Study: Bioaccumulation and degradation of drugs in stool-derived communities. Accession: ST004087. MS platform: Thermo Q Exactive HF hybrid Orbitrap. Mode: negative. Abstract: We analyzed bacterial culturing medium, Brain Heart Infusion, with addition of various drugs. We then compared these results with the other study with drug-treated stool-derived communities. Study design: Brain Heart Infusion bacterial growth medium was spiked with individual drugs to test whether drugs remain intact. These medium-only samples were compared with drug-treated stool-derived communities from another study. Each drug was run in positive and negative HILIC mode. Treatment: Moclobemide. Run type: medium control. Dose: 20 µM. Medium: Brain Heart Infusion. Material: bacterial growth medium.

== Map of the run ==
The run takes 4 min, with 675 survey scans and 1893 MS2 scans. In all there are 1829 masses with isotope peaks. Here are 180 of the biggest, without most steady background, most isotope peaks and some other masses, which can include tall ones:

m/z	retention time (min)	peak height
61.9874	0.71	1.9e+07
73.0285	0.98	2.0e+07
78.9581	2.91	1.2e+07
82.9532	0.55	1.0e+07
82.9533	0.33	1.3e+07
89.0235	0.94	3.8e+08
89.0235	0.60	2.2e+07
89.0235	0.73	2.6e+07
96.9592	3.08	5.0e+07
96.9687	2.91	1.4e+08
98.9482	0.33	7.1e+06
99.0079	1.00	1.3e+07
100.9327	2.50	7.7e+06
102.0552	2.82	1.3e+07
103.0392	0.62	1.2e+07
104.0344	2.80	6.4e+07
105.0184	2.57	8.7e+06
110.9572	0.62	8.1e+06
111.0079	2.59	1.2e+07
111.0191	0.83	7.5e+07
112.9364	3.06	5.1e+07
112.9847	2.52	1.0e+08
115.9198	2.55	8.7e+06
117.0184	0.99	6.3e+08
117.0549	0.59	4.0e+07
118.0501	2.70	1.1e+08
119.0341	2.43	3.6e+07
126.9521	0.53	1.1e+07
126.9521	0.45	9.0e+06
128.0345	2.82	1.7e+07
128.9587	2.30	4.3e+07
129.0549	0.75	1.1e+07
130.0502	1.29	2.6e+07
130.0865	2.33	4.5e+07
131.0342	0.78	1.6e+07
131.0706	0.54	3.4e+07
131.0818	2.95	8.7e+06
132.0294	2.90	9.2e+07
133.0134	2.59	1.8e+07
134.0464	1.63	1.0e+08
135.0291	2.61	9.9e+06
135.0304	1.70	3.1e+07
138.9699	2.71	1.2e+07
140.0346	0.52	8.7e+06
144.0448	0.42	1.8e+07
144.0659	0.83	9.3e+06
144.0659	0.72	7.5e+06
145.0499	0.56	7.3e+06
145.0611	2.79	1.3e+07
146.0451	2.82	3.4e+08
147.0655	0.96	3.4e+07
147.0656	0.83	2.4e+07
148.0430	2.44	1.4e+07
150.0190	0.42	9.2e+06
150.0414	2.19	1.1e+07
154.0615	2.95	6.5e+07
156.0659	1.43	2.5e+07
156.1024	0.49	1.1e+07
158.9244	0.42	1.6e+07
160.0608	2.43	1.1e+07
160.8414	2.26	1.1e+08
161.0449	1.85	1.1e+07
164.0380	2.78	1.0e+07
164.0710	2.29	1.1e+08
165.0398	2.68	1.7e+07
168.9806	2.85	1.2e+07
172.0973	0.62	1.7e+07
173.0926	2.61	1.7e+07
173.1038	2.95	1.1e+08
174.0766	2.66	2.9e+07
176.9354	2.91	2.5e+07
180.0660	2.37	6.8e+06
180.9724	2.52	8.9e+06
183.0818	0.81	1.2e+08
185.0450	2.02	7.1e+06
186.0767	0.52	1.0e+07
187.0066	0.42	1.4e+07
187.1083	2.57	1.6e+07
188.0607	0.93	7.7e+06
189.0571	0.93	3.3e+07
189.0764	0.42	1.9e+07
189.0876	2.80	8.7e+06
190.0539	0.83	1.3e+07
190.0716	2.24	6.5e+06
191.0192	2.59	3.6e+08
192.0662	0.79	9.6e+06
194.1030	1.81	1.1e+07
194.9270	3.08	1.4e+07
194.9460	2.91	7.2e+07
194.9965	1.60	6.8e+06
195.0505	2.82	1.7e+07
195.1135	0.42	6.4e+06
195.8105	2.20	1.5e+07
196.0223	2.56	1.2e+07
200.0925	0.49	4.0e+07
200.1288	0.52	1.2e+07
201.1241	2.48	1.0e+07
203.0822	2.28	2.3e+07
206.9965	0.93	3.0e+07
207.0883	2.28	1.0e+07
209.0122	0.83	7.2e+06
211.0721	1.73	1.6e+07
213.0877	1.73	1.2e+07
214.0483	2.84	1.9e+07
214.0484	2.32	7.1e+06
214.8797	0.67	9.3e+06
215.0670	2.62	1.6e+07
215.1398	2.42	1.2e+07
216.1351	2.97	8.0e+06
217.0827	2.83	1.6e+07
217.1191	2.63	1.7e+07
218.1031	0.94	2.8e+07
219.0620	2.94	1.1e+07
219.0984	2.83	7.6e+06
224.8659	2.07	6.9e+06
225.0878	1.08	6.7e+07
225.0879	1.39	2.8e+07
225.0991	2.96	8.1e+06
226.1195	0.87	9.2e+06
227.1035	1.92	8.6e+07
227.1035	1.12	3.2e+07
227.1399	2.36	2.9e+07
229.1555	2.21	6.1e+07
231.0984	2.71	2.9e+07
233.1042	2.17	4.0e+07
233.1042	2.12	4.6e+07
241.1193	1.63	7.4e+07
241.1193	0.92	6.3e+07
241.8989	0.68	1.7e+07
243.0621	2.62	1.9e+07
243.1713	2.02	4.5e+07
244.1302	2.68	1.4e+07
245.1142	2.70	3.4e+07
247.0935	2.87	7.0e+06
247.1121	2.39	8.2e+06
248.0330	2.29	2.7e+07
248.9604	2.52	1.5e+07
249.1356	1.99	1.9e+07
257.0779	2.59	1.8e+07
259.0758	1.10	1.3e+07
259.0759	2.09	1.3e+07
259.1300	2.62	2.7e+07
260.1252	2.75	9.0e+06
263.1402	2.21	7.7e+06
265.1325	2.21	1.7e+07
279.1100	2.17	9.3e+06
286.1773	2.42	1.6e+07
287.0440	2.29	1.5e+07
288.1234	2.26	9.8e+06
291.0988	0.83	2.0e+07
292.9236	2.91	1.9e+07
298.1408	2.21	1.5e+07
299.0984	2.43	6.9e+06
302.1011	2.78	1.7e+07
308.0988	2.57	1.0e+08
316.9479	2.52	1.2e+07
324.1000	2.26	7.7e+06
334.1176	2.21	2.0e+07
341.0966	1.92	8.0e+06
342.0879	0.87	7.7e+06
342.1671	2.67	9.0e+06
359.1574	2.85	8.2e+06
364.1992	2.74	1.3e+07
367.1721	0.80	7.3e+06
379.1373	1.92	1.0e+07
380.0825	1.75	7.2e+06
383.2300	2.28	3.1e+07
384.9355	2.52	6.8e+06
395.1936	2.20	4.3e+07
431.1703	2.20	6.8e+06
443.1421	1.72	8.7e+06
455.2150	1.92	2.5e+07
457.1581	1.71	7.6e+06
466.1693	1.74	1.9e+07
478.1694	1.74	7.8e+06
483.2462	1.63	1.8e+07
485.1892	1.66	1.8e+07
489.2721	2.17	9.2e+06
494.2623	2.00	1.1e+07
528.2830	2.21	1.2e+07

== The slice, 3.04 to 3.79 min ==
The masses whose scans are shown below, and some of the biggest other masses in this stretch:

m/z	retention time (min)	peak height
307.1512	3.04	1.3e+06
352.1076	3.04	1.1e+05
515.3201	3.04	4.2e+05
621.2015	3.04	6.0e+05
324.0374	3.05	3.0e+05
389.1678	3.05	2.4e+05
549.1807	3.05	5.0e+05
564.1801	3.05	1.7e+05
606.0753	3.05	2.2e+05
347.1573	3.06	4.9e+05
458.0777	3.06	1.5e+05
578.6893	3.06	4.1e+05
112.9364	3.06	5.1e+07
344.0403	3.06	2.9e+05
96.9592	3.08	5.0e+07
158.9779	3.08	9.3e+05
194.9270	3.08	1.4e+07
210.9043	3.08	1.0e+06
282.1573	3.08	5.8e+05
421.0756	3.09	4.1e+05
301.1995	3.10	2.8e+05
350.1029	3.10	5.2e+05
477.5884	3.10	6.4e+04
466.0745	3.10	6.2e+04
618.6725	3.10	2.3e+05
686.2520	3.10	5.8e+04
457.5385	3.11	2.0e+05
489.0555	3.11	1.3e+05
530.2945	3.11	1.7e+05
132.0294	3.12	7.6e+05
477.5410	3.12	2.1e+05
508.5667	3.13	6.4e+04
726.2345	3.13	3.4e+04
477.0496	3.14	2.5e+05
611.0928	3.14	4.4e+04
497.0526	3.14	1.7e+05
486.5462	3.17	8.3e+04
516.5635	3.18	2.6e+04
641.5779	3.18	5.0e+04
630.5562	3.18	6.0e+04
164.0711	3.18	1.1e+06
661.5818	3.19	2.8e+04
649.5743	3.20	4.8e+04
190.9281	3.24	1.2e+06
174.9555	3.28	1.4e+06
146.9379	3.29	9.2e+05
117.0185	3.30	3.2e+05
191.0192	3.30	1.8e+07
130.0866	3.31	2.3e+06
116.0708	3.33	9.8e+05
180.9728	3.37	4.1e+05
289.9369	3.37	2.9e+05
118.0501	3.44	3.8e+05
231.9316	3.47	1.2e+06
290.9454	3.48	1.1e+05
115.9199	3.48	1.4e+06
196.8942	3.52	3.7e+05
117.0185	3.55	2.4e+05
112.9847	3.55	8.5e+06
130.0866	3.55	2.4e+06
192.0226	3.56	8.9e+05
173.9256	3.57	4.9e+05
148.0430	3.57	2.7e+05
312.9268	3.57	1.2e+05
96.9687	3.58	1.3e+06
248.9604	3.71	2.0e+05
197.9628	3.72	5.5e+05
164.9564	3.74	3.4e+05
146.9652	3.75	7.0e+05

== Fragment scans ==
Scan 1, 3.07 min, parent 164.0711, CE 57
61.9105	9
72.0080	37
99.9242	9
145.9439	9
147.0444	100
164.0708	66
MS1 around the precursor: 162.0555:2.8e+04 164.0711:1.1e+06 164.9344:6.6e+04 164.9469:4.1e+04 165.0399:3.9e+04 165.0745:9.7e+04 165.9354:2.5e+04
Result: Likely formula C9H11NO2 ([M-H]-, ion C9H10NO2-). (p = 0.97).
Candidates for C9H11NO2 [M-H]-, with the chance of each: Phenylalanine, NC(Cc1ccccc1)C(=O)O (0.39) | something else (0.61)
Assigned peaks: 72.0080 C2H2NO2- | 147.0444 C9H7O2- | 164.0708 precursor

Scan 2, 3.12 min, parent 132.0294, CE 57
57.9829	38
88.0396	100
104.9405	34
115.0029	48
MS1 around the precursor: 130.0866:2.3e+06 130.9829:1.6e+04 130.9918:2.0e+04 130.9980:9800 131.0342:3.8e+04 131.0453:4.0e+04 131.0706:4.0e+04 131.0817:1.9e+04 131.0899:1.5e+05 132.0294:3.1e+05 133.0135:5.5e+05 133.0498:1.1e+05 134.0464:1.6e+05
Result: C4H7NO4, seen as [M-H]-; assigned to Aspartic acid, NC(CC(=O)O)C(=O)O. (p = 0.93).
Candidates for C4H7NO4 [M-H]-, with the chance of each: Aspartic acid, NC(CC(=O)O)C(=O)O (0.93) | something else (0.07)
Assigned peaks: 88.0396 C3H6NO2- | 115.0029 C4H3O4-

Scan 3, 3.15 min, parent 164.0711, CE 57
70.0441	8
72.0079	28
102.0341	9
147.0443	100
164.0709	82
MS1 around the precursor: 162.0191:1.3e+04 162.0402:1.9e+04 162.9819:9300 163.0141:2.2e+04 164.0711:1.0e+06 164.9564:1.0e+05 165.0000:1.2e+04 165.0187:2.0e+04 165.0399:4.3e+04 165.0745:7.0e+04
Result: Likely formula C9H11NO2 ([M-H]-, ion C9H10NO2-). (p = 0.97).
Candidates for C9H11NO2 [M-H]-, with the chance of each: Phenylalanine, NC(Cc1ccccc1)C(=O)O (0.39) | something else (0.61)
Assigned peaks: 72.0079 C2H2NO2- | 102.0341 C7H4N- | 147.0443 C9H7O2- | 164.0709 precursor

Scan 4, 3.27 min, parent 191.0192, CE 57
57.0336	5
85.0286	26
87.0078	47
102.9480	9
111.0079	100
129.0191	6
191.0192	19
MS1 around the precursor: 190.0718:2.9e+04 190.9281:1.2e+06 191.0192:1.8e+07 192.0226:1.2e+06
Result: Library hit: Citric acid; C6H8O7; [M-H]-; O=C(O)CC(O)(CC(=O)O)C(=O)O.
Assigned peaks: 57.0336 C3H5O- | 85.0286 C4H5O2- | 87.0078 C3H3O3- | 111.0079 C5H3O3- | 129.0191 C5H5O4- | 191.0192 precursor

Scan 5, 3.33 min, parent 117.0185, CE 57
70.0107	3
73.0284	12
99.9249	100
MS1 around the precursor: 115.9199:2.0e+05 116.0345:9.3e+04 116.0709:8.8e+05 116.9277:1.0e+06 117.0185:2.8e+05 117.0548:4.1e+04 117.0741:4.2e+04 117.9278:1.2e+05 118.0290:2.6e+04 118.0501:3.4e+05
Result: Reads as inorganic or metal-containing ion. (p = 0.80) The spectrum may be mixed.

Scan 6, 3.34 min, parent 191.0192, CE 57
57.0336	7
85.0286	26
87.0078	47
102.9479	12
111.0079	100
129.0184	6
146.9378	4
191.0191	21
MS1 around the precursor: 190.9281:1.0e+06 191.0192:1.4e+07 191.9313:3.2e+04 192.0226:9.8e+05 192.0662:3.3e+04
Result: Putatively Citric acid (C6H8O7, [M-H]-): O=C(O)CC(O)(CC(=O)O)C(=O)O.
Assigned peaks: 57.0336 C3H5O- | 85.0286 C4H5O2- | 87.0078 C3H3O3- | 111.0079 C5H3O3- | 129.0184 C5H5O4- | 191.0191 precursor

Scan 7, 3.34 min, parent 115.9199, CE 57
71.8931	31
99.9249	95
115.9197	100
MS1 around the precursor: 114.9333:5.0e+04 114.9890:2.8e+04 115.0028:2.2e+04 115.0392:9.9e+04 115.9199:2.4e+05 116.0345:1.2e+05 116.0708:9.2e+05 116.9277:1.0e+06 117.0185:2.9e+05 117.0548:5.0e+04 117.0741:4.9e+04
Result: Reads as inorganic or metal-containing ion. This scan alone may not settle the call. (p = 0.78) The spectrum may be mixed.

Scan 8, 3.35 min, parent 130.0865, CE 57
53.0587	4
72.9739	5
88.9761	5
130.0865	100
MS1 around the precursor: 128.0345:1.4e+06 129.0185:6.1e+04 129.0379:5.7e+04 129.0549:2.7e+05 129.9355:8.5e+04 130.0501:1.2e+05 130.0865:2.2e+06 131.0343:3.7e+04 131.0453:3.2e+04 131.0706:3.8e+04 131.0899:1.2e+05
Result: Best ion formula, uncertain: C6H12NO2-.

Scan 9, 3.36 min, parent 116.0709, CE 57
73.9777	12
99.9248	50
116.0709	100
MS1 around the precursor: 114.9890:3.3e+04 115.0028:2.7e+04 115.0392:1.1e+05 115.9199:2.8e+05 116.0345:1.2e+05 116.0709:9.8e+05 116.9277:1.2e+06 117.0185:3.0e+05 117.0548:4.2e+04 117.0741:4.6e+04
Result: The ion is C5H10NO2-. This scan alone may not settle the call.

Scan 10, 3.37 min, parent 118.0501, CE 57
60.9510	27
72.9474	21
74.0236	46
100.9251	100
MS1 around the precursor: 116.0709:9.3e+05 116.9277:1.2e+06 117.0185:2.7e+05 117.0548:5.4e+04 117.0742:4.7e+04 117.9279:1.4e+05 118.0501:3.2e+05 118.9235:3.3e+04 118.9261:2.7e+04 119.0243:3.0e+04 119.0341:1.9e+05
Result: Best ion formula, uncertain: C4H8NO3-.

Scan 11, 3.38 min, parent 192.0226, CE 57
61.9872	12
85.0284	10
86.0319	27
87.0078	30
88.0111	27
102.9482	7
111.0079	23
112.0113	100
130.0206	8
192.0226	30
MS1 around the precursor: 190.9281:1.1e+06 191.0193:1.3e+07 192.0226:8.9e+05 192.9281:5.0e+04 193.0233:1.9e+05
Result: The ion is C6H7O7-. What was isolated is the M+1 isotope of that ion.

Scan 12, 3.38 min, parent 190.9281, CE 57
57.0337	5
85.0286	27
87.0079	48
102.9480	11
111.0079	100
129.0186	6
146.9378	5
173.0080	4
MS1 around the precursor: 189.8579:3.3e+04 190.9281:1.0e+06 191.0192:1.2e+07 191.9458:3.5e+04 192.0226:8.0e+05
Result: Reads as inorganic or metal-containing ion. This scan alone may not settle the call. (p = 0.78) The spectrum may be mixed.

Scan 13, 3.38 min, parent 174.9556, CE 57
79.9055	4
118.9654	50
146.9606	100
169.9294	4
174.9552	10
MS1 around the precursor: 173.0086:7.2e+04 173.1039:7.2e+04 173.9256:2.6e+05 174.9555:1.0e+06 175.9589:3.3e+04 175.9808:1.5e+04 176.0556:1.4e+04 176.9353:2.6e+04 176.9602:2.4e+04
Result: Reads as inorganic or metal-containing ion. This scan alone may not settle the call. (p = 0.78)

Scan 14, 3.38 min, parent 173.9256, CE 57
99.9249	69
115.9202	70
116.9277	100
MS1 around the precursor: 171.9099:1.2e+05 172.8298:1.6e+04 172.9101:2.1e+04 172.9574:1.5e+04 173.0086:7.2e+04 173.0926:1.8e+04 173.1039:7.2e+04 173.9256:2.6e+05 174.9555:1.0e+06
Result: Reads as metal adduct ion. (p = 0.86)

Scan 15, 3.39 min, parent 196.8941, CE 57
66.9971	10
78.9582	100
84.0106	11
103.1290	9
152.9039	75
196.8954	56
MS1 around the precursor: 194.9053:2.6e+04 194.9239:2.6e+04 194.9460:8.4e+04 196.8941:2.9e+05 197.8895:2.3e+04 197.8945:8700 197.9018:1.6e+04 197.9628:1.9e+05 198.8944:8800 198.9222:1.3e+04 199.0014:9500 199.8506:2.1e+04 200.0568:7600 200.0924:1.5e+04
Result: Reads as inorganic or metal-containing ion. This scan alone may not settle the call. (p = 0.76)

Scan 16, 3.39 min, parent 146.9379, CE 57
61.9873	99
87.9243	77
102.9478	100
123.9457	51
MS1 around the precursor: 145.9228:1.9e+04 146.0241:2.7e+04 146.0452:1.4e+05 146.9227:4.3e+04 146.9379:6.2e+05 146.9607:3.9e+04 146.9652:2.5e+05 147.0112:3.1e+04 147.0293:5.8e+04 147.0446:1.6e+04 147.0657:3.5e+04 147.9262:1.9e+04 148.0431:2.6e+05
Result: Reads as inorganic or metal-containing ion. (p = 0.80)

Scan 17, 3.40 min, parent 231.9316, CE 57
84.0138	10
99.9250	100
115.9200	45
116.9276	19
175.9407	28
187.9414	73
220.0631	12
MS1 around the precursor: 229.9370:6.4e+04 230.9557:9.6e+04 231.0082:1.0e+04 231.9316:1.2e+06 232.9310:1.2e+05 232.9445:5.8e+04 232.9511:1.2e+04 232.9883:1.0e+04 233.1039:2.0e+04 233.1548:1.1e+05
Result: Reads as inorganic or metal-containing ion. (p = 0.80)

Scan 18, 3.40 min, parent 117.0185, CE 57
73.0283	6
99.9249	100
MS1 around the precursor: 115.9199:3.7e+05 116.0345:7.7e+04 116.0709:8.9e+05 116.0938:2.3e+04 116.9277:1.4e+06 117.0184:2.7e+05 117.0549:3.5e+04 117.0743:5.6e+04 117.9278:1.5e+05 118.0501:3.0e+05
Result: Best ion formula, uncertain: C4H5O4-. The spectrum may be mixed.

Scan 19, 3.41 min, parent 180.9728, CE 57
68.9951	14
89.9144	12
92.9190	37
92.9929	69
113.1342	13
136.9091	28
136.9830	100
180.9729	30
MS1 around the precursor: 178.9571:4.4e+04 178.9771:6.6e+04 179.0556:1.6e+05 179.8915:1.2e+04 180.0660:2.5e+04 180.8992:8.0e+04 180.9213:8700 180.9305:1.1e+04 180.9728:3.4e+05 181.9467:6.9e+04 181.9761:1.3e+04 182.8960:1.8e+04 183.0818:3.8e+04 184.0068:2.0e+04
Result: Reads as inorganic or metal-containing ion. (p = 0.80)

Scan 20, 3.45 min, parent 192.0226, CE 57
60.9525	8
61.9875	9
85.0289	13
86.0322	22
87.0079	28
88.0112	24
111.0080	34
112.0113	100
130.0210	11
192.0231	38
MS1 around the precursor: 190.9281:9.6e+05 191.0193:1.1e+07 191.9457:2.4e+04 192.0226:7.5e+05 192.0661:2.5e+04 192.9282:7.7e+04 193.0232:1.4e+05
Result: The ion is C6H7O7-. What was isolated is the M+1 isotope of that ion.

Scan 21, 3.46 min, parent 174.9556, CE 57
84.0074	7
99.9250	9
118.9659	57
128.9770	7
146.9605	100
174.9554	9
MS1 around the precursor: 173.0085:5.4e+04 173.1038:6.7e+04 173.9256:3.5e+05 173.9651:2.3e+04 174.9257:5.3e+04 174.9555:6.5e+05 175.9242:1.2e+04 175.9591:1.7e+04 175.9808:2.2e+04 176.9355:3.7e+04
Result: Likely calcium adduct ion: CaC3H3O6-. (p = 0.89)

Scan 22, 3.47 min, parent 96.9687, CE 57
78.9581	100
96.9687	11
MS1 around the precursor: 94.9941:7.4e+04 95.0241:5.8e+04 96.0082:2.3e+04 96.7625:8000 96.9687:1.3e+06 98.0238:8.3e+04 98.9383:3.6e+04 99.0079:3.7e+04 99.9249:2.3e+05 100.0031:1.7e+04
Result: Best ion formula, uncertain: CH2ClO3-. This scan alone may not settle the call. (p = 0.79).
Assigned peaks: 78.9581 CClO2- | 96.9687 precursor

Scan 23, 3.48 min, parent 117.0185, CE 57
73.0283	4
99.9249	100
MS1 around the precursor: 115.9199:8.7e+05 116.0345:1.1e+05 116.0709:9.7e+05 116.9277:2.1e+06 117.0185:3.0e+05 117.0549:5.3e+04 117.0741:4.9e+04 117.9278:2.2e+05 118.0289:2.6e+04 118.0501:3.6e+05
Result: The ion is C4H5O4-. The spectrum may be mixed.

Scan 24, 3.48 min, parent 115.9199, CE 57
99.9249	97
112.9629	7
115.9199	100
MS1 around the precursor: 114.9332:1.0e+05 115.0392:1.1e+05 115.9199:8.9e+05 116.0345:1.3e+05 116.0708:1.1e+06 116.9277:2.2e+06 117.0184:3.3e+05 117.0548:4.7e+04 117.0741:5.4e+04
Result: Reads as inorganic or metal-containing ion. This scan alone may not settle the call. (p = 0.78) The spectrum may be mixed.

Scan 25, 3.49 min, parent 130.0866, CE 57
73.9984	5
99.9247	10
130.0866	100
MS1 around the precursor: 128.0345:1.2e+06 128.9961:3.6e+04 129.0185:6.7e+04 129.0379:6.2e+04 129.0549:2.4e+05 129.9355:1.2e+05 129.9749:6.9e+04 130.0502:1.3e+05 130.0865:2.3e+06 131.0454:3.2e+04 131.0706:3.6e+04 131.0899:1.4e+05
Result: Best ion formula, uncertain: C6H12NO2-. This scan alone may not settle the call.

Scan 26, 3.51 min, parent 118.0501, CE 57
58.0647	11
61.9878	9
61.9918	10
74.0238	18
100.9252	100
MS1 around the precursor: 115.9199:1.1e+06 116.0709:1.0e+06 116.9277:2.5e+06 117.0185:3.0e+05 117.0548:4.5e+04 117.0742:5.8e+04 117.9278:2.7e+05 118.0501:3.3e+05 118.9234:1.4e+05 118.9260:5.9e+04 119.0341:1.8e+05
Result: Best ion formula, uncertain: C4H8NO3-. The spectrum may be mixed.

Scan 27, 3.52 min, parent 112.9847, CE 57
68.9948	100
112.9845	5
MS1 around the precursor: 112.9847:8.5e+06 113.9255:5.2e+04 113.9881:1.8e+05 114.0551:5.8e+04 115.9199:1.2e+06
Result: Tentatively Trifluoroacetic acid, O=C(O)C(F)(F)F (C2HF3O2, [M-H]-). This scan alone may not settle the call. (p = 0.55).
Candidates for C2HF3O2 [M-H]-, with the chance of each: Trifluoroacetic acid, O=C(O)C(F)(F)F (0.55) | something else (0.45)
Assigned peaks: 68.9948 CF3- | 112.9845 precursor

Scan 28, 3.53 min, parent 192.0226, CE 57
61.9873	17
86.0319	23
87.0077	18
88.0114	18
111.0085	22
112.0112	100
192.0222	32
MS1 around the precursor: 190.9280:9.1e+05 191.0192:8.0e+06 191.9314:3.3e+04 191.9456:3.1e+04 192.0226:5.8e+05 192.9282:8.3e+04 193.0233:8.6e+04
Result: The ion is C6H7O7-. What was isolated is the M+1 isotope of that ion.

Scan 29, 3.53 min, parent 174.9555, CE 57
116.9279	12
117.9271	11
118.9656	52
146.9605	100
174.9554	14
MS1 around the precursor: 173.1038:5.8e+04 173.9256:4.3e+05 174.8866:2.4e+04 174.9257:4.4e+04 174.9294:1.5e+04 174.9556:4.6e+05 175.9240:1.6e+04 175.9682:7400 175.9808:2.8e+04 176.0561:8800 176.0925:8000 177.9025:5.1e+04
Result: Reads as inorganic or metal-containing ion. (p = 0.65)

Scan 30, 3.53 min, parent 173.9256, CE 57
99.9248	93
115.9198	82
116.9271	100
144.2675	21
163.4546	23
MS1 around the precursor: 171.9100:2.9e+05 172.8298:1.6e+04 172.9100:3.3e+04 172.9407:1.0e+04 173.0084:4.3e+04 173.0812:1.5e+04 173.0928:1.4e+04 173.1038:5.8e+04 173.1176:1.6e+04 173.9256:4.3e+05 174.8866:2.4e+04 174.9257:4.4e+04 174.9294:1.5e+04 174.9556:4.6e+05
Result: Reads as metal adduct ion. (p = 0.86)

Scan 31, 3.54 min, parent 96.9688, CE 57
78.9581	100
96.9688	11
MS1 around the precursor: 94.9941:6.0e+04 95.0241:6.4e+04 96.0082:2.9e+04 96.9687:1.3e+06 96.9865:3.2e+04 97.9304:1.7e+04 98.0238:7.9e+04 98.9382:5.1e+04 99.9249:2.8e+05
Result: Best ion formula, uncertain: CH2ClO3-. This scan alone may not settle the call. (p = 0.79).
Assigned peaks: 78.9581 CClO2- | 96.9688 precursor

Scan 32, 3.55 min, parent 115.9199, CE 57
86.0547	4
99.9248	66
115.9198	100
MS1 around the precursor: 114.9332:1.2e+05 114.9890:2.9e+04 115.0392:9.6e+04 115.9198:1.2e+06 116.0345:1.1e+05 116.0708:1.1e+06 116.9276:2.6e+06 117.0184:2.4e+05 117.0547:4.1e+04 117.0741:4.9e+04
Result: Reads as inorganic or metal-containing ion. This scan alone may not settle the call. (p = 0.78) The spectrum may be mixed.

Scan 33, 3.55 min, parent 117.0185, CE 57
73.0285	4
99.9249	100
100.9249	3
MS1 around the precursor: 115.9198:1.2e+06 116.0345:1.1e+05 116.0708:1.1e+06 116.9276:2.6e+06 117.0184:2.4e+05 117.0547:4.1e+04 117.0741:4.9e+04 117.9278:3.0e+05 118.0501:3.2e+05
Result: The ion is C4H5O4-. The spectrum may be mixed.

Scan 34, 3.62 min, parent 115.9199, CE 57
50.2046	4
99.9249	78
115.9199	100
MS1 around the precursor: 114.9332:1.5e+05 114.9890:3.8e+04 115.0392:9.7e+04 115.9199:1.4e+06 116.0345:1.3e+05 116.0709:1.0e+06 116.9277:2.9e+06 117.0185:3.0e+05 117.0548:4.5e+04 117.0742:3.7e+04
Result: Reads as inorganic or metal-containing ion. This scan alone may not settle the call. (p = 0.78)

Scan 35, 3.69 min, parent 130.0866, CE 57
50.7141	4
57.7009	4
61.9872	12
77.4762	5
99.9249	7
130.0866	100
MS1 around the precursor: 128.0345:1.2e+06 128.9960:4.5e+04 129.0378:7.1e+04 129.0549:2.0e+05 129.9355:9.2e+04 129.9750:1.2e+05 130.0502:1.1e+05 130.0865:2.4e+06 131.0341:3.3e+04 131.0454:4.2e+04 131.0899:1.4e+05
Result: Best ion formula, uncertain: C6H12NO2-. This scan alone may not settle the call.

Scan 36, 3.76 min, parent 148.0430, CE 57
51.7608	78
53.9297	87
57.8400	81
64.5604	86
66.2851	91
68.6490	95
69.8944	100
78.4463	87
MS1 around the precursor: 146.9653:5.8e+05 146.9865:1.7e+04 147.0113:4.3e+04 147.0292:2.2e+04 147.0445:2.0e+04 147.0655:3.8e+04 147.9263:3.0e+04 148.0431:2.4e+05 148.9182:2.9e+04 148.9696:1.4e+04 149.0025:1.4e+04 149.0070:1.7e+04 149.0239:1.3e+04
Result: Best ion formula, uncertain: C5H8NO4-. What was isolated is the M+2 isotope of that ion.

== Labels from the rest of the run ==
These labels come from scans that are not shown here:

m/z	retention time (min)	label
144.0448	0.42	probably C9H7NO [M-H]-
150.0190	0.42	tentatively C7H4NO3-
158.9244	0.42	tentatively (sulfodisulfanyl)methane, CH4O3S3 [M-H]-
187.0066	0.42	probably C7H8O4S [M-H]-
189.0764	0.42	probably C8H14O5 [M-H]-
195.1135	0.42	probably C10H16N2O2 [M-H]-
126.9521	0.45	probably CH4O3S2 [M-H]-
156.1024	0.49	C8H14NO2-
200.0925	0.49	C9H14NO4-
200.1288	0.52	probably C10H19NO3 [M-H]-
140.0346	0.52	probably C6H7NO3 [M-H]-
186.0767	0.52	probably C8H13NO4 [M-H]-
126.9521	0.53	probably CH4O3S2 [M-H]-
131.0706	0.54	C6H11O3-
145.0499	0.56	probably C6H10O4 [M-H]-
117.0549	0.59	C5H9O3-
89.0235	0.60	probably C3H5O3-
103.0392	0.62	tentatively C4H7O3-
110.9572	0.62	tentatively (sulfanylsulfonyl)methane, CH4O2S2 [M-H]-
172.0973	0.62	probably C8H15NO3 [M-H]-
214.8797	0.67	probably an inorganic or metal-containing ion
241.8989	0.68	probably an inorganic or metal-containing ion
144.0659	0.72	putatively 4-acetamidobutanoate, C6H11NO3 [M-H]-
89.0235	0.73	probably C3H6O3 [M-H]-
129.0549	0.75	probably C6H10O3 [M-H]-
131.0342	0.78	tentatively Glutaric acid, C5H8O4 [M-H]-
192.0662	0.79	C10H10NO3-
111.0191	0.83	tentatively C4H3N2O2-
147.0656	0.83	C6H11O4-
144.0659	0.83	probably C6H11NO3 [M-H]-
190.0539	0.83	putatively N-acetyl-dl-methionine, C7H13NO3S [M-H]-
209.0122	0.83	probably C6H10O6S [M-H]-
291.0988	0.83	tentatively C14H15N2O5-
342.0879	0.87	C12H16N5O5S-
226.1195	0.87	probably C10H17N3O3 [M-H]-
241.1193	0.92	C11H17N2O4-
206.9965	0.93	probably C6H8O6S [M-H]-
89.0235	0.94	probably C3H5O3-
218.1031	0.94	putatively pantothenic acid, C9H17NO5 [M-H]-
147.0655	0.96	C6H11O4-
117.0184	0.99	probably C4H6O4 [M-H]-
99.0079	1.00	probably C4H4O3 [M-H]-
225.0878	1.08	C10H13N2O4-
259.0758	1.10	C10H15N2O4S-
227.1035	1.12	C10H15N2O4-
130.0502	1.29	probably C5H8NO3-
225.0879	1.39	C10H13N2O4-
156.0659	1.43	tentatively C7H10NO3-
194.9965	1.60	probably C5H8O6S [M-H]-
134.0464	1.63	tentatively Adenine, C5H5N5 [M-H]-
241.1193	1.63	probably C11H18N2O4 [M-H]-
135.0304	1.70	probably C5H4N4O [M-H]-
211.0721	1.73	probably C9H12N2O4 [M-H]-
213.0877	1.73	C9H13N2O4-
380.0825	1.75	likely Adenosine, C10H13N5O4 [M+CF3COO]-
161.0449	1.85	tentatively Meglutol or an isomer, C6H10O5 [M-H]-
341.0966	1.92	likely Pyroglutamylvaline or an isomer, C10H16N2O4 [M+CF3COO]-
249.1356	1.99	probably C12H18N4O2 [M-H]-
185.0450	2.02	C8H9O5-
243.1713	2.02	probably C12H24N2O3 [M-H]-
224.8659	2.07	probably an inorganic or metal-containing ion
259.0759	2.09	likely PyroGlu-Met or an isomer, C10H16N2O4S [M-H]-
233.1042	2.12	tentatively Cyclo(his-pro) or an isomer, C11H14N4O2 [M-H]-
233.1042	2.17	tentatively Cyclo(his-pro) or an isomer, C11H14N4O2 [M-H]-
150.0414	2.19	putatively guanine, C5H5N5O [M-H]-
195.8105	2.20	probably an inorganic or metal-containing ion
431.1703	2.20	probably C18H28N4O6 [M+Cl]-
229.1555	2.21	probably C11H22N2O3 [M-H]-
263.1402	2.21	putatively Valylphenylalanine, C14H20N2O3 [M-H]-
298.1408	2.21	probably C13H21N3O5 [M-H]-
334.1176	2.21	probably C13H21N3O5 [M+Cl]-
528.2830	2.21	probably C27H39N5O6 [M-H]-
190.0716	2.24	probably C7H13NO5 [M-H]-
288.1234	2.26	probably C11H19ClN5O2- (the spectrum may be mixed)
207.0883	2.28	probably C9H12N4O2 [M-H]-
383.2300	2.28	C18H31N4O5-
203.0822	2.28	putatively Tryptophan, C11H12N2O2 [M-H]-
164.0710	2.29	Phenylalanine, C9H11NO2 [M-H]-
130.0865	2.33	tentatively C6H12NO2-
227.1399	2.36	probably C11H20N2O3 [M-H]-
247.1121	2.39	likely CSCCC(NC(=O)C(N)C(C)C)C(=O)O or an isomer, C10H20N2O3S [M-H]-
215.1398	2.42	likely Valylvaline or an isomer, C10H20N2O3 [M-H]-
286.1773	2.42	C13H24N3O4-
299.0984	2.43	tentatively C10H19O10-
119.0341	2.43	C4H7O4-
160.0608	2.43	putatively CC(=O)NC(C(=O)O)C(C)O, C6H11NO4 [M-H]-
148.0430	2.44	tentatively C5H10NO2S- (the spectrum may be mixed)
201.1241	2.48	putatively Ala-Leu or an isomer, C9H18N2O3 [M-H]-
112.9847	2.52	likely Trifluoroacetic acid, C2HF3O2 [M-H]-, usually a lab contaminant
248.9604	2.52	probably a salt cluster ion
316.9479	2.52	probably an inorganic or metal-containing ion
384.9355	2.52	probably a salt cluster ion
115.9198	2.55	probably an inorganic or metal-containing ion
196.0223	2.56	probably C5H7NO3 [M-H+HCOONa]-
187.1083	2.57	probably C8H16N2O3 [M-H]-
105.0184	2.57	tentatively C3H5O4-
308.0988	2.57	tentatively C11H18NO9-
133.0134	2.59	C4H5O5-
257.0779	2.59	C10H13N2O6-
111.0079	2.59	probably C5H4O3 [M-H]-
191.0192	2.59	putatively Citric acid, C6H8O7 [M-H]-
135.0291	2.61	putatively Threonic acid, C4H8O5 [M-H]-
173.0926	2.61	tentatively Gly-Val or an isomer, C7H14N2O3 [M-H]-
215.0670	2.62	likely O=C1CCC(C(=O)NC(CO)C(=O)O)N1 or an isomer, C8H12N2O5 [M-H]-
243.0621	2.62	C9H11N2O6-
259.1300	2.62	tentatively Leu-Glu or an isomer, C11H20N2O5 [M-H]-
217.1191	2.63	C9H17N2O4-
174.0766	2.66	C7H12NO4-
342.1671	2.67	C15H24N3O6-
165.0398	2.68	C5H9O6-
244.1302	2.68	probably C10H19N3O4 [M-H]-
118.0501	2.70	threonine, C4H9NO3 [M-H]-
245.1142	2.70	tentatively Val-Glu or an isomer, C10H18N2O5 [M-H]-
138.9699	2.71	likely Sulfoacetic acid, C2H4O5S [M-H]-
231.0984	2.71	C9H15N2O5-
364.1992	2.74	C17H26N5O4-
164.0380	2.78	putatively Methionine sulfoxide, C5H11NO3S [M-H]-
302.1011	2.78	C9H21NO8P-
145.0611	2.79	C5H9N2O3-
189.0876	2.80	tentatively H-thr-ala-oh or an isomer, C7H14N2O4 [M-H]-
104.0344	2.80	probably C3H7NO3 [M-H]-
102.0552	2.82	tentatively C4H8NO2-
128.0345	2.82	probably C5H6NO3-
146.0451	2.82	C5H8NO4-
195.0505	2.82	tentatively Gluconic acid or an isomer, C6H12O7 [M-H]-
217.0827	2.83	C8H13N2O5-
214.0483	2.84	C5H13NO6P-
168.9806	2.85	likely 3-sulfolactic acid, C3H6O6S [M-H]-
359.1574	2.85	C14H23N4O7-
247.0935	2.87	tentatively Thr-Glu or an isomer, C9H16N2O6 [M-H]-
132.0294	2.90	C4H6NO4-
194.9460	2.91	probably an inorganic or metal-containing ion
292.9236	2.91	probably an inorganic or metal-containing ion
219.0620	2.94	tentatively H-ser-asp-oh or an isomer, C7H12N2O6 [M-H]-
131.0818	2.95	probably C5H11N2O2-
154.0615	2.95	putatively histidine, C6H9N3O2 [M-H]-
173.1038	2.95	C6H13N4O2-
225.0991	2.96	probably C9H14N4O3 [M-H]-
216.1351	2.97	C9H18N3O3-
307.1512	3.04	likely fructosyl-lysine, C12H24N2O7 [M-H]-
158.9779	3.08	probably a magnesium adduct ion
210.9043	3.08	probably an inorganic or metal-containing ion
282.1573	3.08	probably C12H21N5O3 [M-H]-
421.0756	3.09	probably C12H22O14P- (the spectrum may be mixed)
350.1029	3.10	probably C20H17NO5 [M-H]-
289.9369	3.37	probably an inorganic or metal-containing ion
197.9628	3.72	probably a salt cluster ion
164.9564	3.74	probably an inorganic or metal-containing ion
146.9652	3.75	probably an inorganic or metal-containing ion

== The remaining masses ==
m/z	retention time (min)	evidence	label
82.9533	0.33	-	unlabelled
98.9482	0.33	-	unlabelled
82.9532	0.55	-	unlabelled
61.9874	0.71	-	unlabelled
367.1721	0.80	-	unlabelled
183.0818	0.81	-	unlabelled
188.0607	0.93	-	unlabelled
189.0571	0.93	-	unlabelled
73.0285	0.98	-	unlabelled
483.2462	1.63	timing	probably [2M-H]- of the molecule that gives 241.1193 (C11H18N2O4)
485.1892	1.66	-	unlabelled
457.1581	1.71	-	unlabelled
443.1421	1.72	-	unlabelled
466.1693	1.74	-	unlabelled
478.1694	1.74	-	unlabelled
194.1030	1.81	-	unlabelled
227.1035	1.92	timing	probably [M-H]- of the molecule that gives 341.0966 (likely Pyroglutamylvaline or an isomer)
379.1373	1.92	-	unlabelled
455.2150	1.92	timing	probably [2M-H]- of the molecule that gives 341.0966 (likely Pyroglutamylvaline or an isomer)
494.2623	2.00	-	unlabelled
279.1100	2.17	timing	probably [M+HCOO]- of the molecule that gives 233.1042 (tentatively Cyclo(his-pro) or an isomer)
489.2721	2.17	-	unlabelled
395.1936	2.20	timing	probably [M-H]- of the molecule that gives 431.1703 (C18H28N4O6)
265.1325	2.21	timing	probably [M+Cl]- of the molecule that gives 229.1555 (C11H22N2O3)
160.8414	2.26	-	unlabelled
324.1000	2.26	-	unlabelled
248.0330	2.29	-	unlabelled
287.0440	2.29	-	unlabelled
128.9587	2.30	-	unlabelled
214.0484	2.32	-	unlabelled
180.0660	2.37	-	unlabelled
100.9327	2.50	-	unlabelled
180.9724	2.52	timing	probably [M-H+HCOONa]- of the molecule that gives 112.9847 (likely Trifluoroacetic acid), usually a lab contaminant
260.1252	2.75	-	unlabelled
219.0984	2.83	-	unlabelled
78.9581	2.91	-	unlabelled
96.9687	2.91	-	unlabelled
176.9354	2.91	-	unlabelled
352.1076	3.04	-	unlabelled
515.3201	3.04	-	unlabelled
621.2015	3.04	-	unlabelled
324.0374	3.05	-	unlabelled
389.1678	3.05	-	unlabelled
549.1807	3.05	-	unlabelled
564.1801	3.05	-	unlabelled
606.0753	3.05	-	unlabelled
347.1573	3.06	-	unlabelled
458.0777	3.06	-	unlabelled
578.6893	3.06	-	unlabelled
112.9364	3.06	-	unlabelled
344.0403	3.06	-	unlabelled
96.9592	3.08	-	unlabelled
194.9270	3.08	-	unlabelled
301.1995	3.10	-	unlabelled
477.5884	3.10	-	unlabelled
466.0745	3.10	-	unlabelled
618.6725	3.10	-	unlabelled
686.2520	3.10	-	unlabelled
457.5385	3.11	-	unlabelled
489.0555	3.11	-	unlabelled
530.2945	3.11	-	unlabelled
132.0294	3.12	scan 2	Aspartic acid, C4H7NO4 [M-H]-
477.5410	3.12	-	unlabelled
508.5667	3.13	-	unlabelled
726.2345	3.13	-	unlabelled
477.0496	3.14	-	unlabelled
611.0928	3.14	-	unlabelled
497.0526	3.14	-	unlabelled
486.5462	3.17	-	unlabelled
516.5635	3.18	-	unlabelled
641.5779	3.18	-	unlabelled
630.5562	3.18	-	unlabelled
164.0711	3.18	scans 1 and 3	probably C9H11NO2 [M-H]-
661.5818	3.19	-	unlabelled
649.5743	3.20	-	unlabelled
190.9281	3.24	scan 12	probably an inorganic or metal-containing ion
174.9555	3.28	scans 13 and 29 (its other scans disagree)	probably an inorganic or metal-containing ion
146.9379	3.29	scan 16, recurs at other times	probably an inorganic or metal-containing ion (perhaps background, or a peak's tail)
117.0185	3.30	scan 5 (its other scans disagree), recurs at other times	probably an inorganic or metal-containing ion (perhaps background, or a peak's tail)
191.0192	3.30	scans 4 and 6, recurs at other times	putatively Citric acid, C6H8O7 [M-H]- (perhaps background, or a peak's tail)
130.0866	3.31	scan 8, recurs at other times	tentatively C6H12NO2- (perhaps background, or a peak's tail)
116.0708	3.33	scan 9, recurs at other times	probably C5H10NO2- (perhaps background, or a peak's tail)
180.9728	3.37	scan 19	probably an inorganic or metal-containing ion
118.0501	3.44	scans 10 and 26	tentatively C4H8NO3-
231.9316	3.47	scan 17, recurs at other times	probably an inorganic or metal-containing ion (perhaps background, or a peak's tail)
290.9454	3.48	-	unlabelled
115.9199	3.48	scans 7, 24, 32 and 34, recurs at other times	probably an inorganic or metal-containing ion (perhaps background, or a peak's tail)
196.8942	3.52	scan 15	probably an inorganic or metal-containing ion
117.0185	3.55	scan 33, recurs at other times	probably C4H5O4- (the spectrum may be mixed) (perhaps background, or a peak's tail)
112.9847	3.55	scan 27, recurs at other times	tentatively Trifluoroacetic acid, C2HF3O2 [M-H]-, usually a lab contaminant (perhaps background, or a peak's tail)
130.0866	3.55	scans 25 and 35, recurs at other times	tentatively C6H12NO2- (perhaps background, or a peak's tail)
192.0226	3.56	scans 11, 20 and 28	perhaps an isotope peak of C6H7O7-
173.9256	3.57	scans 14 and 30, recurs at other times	probably a metal adduct ion (perhaps background, or a peak's tail)
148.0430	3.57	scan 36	perhaps an isotope peak of C5H8NO4-
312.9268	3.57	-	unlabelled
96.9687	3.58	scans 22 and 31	tentatively CH2ClO3-
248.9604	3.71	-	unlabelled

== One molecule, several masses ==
- At 1.63 min, 2 masses probably come from one molecule, C11H18N2O4: 241.1193 [M-H]- and 483.2462 [2M-H]-.
- At 1.92 min, 3 masses probably come from one molecule, likely Pyroglutamylvaline or an isomer (C10H16N2O4): 341.0966 [M+CF3COO]-, 227.1035 [M-H]- and 455.2150 [2M-H]-.
- At 2.17 min, 2 masses probably come from one molecule, tentatively Cyclo(his-pro) or an isomer (C11H14N4O2): 233.1042 [M-H]- and 279.1100 [M+HCOO]-.
- At 2.20 min, 2 masses probably come from one molecule, C18H28N4O6: 431.1703 [M+Cl]- and 395.1936 [M-H]-.
- At 2.21 min, 2 masses probably come from one molecule, C11H22N2O3: 229.1555 [M-H]- and 265.1325 [M+Cl]-.
- At 2.52 min, 2 masses probably come from one molecule, likely Trifluoroacetic acid (C2HF3O2), usually a lab contaminant: 112.9847 [M-H]- and 180.9724 [M-H+HCOONa]-.